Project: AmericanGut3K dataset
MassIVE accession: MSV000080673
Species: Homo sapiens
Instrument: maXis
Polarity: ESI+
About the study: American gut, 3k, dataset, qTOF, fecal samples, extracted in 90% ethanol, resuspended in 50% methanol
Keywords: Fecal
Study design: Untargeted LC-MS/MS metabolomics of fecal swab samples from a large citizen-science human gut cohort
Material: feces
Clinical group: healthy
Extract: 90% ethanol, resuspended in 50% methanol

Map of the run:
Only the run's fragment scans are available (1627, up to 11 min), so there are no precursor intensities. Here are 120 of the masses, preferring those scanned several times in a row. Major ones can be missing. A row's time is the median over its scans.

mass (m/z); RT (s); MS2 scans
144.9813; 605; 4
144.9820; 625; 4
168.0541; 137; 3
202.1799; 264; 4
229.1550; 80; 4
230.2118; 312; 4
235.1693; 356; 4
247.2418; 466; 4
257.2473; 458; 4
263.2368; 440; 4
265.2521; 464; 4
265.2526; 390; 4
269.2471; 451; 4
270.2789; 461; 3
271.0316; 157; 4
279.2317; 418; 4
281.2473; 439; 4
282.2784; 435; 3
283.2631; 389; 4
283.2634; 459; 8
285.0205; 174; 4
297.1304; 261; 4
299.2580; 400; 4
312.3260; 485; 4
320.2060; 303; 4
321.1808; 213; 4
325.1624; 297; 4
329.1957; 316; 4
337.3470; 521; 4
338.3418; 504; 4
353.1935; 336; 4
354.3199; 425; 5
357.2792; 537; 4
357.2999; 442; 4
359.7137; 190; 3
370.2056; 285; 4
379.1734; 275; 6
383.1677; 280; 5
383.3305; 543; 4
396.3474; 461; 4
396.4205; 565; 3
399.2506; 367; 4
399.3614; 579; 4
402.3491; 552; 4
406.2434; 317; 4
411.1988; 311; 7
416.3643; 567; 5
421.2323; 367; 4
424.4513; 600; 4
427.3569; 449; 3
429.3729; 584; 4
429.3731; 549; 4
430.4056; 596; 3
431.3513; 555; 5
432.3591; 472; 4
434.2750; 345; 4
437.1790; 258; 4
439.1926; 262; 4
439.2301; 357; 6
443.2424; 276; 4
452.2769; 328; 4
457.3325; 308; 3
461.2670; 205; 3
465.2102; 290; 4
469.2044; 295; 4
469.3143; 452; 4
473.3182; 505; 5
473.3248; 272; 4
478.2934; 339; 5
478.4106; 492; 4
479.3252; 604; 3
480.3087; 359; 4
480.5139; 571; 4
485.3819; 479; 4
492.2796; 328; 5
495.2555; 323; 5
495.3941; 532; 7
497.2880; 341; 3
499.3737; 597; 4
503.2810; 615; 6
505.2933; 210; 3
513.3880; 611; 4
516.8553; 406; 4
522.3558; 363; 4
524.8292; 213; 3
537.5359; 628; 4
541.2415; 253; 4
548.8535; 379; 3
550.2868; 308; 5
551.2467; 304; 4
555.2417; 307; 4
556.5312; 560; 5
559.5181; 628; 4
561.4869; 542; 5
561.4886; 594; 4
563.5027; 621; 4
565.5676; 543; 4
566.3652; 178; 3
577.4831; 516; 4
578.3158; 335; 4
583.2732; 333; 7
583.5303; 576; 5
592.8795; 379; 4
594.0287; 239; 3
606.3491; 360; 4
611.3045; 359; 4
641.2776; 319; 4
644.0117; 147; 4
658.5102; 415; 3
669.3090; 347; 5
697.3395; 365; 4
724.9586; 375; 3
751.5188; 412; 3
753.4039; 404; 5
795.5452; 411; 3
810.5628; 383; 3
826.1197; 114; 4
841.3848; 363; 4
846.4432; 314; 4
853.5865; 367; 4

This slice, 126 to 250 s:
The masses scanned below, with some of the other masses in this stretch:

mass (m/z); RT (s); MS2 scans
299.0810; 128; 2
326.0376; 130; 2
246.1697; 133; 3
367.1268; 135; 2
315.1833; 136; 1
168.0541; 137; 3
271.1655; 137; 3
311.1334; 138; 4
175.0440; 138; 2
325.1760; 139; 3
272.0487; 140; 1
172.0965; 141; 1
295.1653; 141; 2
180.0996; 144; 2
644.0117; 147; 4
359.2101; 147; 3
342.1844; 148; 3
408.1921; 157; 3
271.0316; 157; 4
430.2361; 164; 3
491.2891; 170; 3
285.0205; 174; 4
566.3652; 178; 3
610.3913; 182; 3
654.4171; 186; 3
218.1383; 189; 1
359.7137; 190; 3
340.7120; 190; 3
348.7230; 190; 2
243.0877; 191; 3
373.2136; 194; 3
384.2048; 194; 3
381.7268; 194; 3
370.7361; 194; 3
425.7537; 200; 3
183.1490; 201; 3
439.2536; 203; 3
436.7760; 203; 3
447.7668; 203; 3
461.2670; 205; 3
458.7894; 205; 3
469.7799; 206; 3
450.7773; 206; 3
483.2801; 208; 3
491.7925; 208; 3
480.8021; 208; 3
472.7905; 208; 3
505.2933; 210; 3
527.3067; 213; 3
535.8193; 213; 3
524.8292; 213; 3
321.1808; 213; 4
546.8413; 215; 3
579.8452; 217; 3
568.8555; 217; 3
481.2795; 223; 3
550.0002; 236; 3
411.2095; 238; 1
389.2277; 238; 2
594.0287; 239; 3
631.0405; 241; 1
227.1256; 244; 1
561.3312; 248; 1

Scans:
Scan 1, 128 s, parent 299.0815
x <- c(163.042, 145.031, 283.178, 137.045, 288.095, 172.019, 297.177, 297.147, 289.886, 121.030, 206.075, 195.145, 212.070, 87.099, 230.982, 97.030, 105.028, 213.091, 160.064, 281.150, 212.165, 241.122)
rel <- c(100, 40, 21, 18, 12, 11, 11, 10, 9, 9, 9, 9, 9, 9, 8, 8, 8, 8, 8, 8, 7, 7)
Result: Likely 5'-Methylthioinosine, CSCC1OC(n2cnc3c(=O)[nH]cnc32)C(O)C1O (C11H14N4O4S, [M+H]+). Likely class: 5'-deoxyribonucleosides.
Peaks:
- m/z 105.028 C2H5N2O3+
- m/z 137.045 C5H5N4O+
- m/z 145.031 C6H9O2S+
- m/z 163.042 C6H11O3S+
- m/z 172.019 C7H8O3S+•
- m/z 206.075 C10H12N3S+ (loss of CH3NO4)
Chance of each structure for C11H14N4O4S [M+H]+:
- 5'-Methylthioinosine, CSCC1OC(n2cnc3c(=O)[nH]cnc32)C(O)C1O: 79%
- CSC1OC(Cn2cnc3c(=O)[nH]cnc32)C(O)C1O: 11%
- something else: 10%

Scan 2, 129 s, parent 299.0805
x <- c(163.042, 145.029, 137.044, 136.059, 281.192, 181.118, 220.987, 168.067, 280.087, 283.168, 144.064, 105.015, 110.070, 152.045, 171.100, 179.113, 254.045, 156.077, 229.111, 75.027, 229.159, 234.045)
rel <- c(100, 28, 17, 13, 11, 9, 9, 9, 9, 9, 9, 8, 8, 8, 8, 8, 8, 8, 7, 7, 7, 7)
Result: Likely 5'-Methylthioinosine, CSCC1OC(n2cnc3c(=O)[nH]cnc32)C(O)C1O (C11H14N4O4S, [M+H]+).
Peaks:
- m/z 75.027 C3H7S+
- m/z 110.070 C5H8N3+
- m/z 145.029 C9H5O2+
- m/z 152.045 C6H6N3O2+
- m/z 163.042 C6H11O3S+
- m/z 171.100 C9H15O3+
Chance of each structure for C11H14N4O4S [M+H]+:
- 5'-Methylthioinosine, CSCC1OC(n2cnc3c(=O)[nH]cnc32)C(O)C1O: 75%
- CSC1OC(Cn2cnc3c(=O)[nH]cnc32)C(O)C1O: 3%
- something else: 22%

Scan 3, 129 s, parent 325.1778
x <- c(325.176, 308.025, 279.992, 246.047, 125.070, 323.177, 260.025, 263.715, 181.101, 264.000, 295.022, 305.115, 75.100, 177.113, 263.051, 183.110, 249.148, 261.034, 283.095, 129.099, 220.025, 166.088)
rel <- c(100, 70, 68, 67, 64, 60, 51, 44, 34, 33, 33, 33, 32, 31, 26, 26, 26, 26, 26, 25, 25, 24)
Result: Ion formula probably C16H25N2O5+. This scan alone may not settle the call. Some main peaks are unassigned, so the spectrum may be mixed.

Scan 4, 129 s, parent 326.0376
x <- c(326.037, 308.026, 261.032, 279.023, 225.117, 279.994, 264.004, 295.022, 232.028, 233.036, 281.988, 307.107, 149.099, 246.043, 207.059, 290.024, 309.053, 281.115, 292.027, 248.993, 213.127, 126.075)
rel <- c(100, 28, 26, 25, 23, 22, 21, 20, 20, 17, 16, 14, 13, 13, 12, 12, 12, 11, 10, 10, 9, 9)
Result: Likely Urothion, CSc1c(C(O)CO)sc2nc3nc(N)[nH]c(=O)c3nc12 (C11H11N5O3S2, [M+H]+).

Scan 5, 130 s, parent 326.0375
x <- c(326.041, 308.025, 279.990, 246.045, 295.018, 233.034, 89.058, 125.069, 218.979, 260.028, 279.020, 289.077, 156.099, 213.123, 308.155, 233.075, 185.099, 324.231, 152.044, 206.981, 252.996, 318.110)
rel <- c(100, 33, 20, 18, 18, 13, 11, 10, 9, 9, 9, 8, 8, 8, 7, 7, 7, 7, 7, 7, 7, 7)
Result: Precursor loses H2O to 308.025. Small ions: 152.044 C6H6N3O2+. No formula scored well. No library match.

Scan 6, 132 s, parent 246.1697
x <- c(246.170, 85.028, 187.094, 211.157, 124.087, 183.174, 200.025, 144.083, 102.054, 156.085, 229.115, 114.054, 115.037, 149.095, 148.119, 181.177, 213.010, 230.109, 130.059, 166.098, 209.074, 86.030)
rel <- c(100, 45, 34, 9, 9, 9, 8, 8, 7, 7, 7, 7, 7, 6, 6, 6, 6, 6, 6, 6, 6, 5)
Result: Composition C12H24NO4+; not identified further.

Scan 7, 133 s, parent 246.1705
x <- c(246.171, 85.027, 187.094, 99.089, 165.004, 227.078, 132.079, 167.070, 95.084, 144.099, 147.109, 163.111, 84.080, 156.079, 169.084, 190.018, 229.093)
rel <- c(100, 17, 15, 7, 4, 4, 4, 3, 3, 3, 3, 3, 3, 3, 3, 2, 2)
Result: Small ions: 84.080 C5H10N+. Often a marker: 84.080 (lysine or pipecolate immonium); isomers are possible. No formula scored well. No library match.

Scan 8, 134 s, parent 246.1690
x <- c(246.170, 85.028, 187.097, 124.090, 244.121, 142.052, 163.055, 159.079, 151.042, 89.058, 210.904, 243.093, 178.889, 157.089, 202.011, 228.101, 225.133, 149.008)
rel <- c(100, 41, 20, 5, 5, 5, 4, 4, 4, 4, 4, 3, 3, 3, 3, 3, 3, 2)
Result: Ion formula probably C12H24NO4+.

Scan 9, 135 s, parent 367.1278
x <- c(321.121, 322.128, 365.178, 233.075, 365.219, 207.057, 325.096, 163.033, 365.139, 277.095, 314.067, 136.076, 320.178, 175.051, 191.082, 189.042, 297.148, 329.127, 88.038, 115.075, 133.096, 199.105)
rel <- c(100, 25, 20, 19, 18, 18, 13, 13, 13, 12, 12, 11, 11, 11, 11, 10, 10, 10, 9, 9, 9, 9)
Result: Ion formula probably C20H19N2O5+. This scan alone may not settle the call.

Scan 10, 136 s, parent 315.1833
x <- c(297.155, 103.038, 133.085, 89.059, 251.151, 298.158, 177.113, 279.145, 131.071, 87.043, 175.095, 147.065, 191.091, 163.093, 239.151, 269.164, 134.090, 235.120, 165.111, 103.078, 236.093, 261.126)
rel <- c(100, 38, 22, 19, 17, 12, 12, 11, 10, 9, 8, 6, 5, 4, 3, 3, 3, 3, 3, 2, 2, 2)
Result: Probably not a sample metabolite as such: magnesium adduct ion, MgC15H31O3S+.

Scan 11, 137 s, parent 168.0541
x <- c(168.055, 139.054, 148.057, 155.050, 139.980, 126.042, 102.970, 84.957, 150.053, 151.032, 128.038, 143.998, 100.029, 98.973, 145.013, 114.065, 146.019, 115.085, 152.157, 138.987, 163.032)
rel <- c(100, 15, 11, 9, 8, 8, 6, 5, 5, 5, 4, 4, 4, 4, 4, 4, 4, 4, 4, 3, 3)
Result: Precursor loses C2H2O to 126.042. No formula scored well. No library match.

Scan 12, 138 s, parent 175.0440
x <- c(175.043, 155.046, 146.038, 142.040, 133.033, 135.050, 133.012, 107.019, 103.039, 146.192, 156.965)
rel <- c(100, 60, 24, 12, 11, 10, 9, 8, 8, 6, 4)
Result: Precursor loses C2H2O to 133.033. Small ions: 103.039 C4H7O3+. No formula scored well. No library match.

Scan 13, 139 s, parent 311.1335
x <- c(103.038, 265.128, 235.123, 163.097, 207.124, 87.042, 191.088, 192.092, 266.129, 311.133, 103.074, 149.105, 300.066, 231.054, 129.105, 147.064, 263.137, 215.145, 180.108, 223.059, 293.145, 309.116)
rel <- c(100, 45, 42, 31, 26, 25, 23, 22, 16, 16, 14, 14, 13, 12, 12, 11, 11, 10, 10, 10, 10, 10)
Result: Ion formula probably C12H23O9+.

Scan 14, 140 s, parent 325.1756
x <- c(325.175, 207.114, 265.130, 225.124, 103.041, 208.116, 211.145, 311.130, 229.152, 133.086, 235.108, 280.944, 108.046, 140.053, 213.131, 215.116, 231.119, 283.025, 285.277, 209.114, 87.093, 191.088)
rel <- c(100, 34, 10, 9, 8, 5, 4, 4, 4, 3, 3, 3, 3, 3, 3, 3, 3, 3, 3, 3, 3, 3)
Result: Ion formula probably C16H25N2O5+. This scan alone may not settle the call.

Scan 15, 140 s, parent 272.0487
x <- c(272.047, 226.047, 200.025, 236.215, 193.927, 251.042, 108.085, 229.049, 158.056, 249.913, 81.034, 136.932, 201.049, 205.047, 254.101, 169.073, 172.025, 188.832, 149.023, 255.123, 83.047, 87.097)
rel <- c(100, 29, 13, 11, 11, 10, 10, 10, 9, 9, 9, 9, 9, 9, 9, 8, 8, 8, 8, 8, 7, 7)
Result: Ion formula probably C13H10N3O2S+. This scan alone may not settle the call.

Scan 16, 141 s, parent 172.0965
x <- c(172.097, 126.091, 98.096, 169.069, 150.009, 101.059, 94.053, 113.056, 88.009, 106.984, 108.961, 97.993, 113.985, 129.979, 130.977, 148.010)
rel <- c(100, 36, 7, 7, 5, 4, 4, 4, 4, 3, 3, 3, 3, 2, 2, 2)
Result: Tentatively Levetiracetam acid, CCC(C(=O)O)N1CCCC1=O (C8H13NO3, [M+H]+). Likely class: Carboxylic acids and derivatives.
Peaks:
- m/z 98.096 C6H12N+ (loss of C2H2O3)
- m/z 101.059 C5H9O2+ (loss of C3H5NO)
- m/z 126.091 C7H12NO+ (loss of CH2O2)
- m/z 172.097 C8H14NO3+ (precursor)
Chance of each structure for C8H13NO3 [M+H]+:
- Levetiracetam acid, CCC(C(=O)O)N1CCCC1=O: 56%
- something else: 44%

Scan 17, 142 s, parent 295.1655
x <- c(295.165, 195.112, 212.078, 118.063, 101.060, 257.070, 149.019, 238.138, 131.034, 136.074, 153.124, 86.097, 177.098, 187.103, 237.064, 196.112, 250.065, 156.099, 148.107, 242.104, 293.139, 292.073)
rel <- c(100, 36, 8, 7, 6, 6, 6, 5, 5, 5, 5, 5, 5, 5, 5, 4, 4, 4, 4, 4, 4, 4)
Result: Composition C15H23N2O4+; not identified further. This scan alone may not settle the call.

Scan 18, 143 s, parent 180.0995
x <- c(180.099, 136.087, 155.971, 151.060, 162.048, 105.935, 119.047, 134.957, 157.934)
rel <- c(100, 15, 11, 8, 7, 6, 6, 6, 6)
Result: Ion formula probably C8H15NNaO2+.

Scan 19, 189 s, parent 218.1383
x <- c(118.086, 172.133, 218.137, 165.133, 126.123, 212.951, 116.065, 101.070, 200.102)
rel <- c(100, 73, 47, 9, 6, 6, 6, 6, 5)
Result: Composition C10H20NO4+; not identified further. Likely class: Carboxylic acids and derivatives.
Peaks:
- m/z 118.086 C5H12NO2+
- m/z 172.133 C9H18NO2+ (loss of CH2O2)
- m/z 218.137 C10H20NO4+ (precursor)

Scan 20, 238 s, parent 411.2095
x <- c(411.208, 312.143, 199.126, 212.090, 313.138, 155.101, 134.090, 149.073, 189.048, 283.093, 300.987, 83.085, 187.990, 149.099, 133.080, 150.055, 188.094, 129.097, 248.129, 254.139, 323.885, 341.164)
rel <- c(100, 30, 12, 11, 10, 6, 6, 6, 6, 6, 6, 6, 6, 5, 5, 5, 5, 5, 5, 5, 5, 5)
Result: Ion formula probably C18H32N2NaO7+. Another ion of the same compound would help confirm this.

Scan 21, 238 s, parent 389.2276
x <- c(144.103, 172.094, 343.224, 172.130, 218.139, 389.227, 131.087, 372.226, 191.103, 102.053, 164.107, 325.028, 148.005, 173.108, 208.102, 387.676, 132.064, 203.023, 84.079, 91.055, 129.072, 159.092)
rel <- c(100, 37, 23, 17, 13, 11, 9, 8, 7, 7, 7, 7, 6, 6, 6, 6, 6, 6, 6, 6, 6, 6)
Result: Ion formula probably C18H33N2O7+. This scan alone may not settle the call.

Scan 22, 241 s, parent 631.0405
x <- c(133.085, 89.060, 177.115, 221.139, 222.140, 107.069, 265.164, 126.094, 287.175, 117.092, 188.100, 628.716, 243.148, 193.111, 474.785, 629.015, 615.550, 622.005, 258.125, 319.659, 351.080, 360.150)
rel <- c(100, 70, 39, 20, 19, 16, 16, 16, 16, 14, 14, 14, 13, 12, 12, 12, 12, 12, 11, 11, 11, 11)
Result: Small ions: 107.069 C4H11O3+, 89.060 C4H9O2+. Often a marker: 89.060 (polyethylene glycol unit); isomers are possible. No formula scored well. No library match.

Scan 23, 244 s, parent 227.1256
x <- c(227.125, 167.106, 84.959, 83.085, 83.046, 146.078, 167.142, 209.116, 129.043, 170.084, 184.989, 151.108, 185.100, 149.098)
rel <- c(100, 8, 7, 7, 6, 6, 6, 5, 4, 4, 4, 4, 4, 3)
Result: Ion formula probably C10H20NaO4+.

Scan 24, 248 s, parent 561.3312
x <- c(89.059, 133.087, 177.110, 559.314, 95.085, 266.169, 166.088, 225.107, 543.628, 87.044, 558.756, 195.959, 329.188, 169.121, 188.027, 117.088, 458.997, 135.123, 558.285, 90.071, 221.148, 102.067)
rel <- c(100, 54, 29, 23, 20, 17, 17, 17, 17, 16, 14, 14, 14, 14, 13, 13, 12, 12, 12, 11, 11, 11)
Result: Small ions: 95.085 C7H11+, 89.059 C4H9O2+, 87.044 C4H7O2+. Often a marker: 89.059 (polyethylene glycol unit); isomers are possible. No formula scored well. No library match.

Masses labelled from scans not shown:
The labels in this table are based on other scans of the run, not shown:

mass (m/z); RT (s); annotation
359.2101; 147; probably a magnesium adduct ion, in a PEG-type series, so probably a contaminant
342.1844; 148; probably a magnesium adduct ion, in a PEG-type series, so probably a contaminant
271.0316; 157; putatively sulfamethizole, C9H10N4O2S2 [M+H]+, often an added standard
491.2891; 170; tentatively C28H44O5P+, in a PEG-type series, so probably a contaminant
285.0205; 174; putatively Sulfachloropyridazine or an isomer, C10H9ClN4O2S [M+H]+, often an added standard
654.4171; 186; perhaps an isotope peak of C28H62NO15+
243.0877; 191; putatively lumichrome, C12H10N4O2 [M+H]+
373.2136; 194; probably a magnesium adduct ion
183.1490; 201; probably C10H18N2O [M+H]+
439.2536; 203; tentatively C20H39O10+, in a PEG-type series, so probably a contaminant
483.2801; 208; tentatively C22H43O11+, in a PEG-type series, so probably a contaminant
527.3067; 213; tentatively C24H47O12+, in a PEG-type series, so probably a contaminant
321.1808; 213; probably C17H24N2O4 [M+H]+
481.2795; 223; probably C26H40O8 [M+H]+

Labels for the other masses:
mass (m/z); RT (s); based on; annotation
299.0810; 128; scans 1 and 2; likely 5'-Methylthioinosine, C11H14N4O4S [M+H]+
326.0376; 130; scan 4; likely Urothion, C11H11N5O3S2 [M+H]+
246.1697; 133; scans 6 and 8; probably C12H24NO4+
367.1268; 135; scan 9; tentatively C20H19N2O5+
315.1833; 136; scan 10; probably a magnesium adduct ion, in a PEG-type series, so probably a contaminant
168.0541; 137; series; likely a PEG-type polymer or detergent, one of a series 44.026 Da apart in neutral mass
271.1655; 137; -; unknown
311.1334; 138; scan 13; tentatively C12H23O9+
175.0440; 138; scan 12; unknown
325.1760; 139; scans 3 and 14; tentatively C16H25N2O5+ (the spectrum may be mixed)
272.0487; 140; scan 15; tentatively C13H10N3O2S+
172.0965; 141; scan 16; tentatively Levetiracetam acid, C8H13NO3 [M+H]+
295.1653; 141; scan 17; probably C15H23N2O4+
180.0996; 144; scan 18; tentatively C8H15NNaO2+
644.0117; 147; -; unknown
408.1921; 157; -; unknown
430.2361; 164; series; likely a PEG-type polymer or detergent, one of a series 44.026 Da apart in neutral mass
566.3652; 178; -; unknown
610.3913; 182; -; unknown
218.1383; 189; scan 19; C10H20NO4+
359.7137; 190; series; likely a PEG-type polymer or detergent, one of a series 44.026 Da apart in neutral mass
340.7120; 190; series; likely a PEG-type polymer or detergent, one of a series 44.026 Da apart in neutral mass
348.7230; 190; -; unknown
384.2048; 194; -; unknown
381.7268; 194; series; likely a PEG-type polymer or detergent, one of a series 44.026 Da apart in neutral mass
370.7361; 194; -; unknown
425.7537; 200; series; likely a PEG-type polymer or detergent, one of a series 44.026 Da apart in neutral mass
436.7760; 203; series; likely a PEG-type polymer or detergent, one of a series 44.026 Da apart in neutral mass
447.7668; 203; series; likely a PEG-type polymer or detergent, one of a series 44.026 Da apart in neutral mass
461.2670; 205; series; likely a PEG-type polymer or detergent, one of a series 44.026 Da apart in neutral mass
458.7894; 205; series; likely a PEG-type polymer or detergent, one of a series 44.026 Da apart in neutral mass
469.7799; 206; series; likely a PEG-type polymer or detergent, one of a series 44.026 Da apart in neutral mass
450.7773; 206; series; likely a PEG-type polymer or detergent, one of a series 44.026 Da apart in neutral mass
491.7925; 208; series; likely a PEG-type polymer or detergent, one of a series 44.026 Da apart in neutral mass
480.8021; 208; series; likely a PEG-type polymer or detergent, one of a series 44.026 Da apart in neutral mass
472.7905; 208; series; likely a PEG-type polymer or detergent, one of a series 44.026 Da apart in neutral mass
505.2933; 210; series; likely a PEG-type polymer or detergent, one of a series 44.026 Da apart in neutral mass
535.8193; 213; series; likely a PEG-type polymer or detergent, one of a series 44.026 Da apart in neutral mass
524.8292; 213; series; likely a PEG-type polymer or detergent, one of a series 44.026 Da apart in neutral mass
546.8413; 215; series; likely a PEG-type polymer or detergent, one of a series 44.026 Da apart in neutral mass
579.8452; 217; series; likely a PEG-type polymer or detergent, one of a series 44.026 Da apart in neutral mass
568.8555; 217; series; likely a PEG-type polymer or detergent, one of a series 44.026 Da apart in neutral mass
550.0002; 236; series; likely a PEG-type polymer or detergent, one of a series 44.026 Da apart in neutral mass
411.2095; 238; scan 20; tentatively C18H32N2NaO7+
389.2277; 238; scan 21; tentatively C18H33N2O7+
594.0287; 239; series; likely a PEG-type polymer or detergent, one of a series 44.026 Da apart in neutral mass
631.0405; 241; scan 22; unknown
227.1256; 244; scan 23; tentatively C10H20NaO4+
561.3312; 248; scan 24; unknown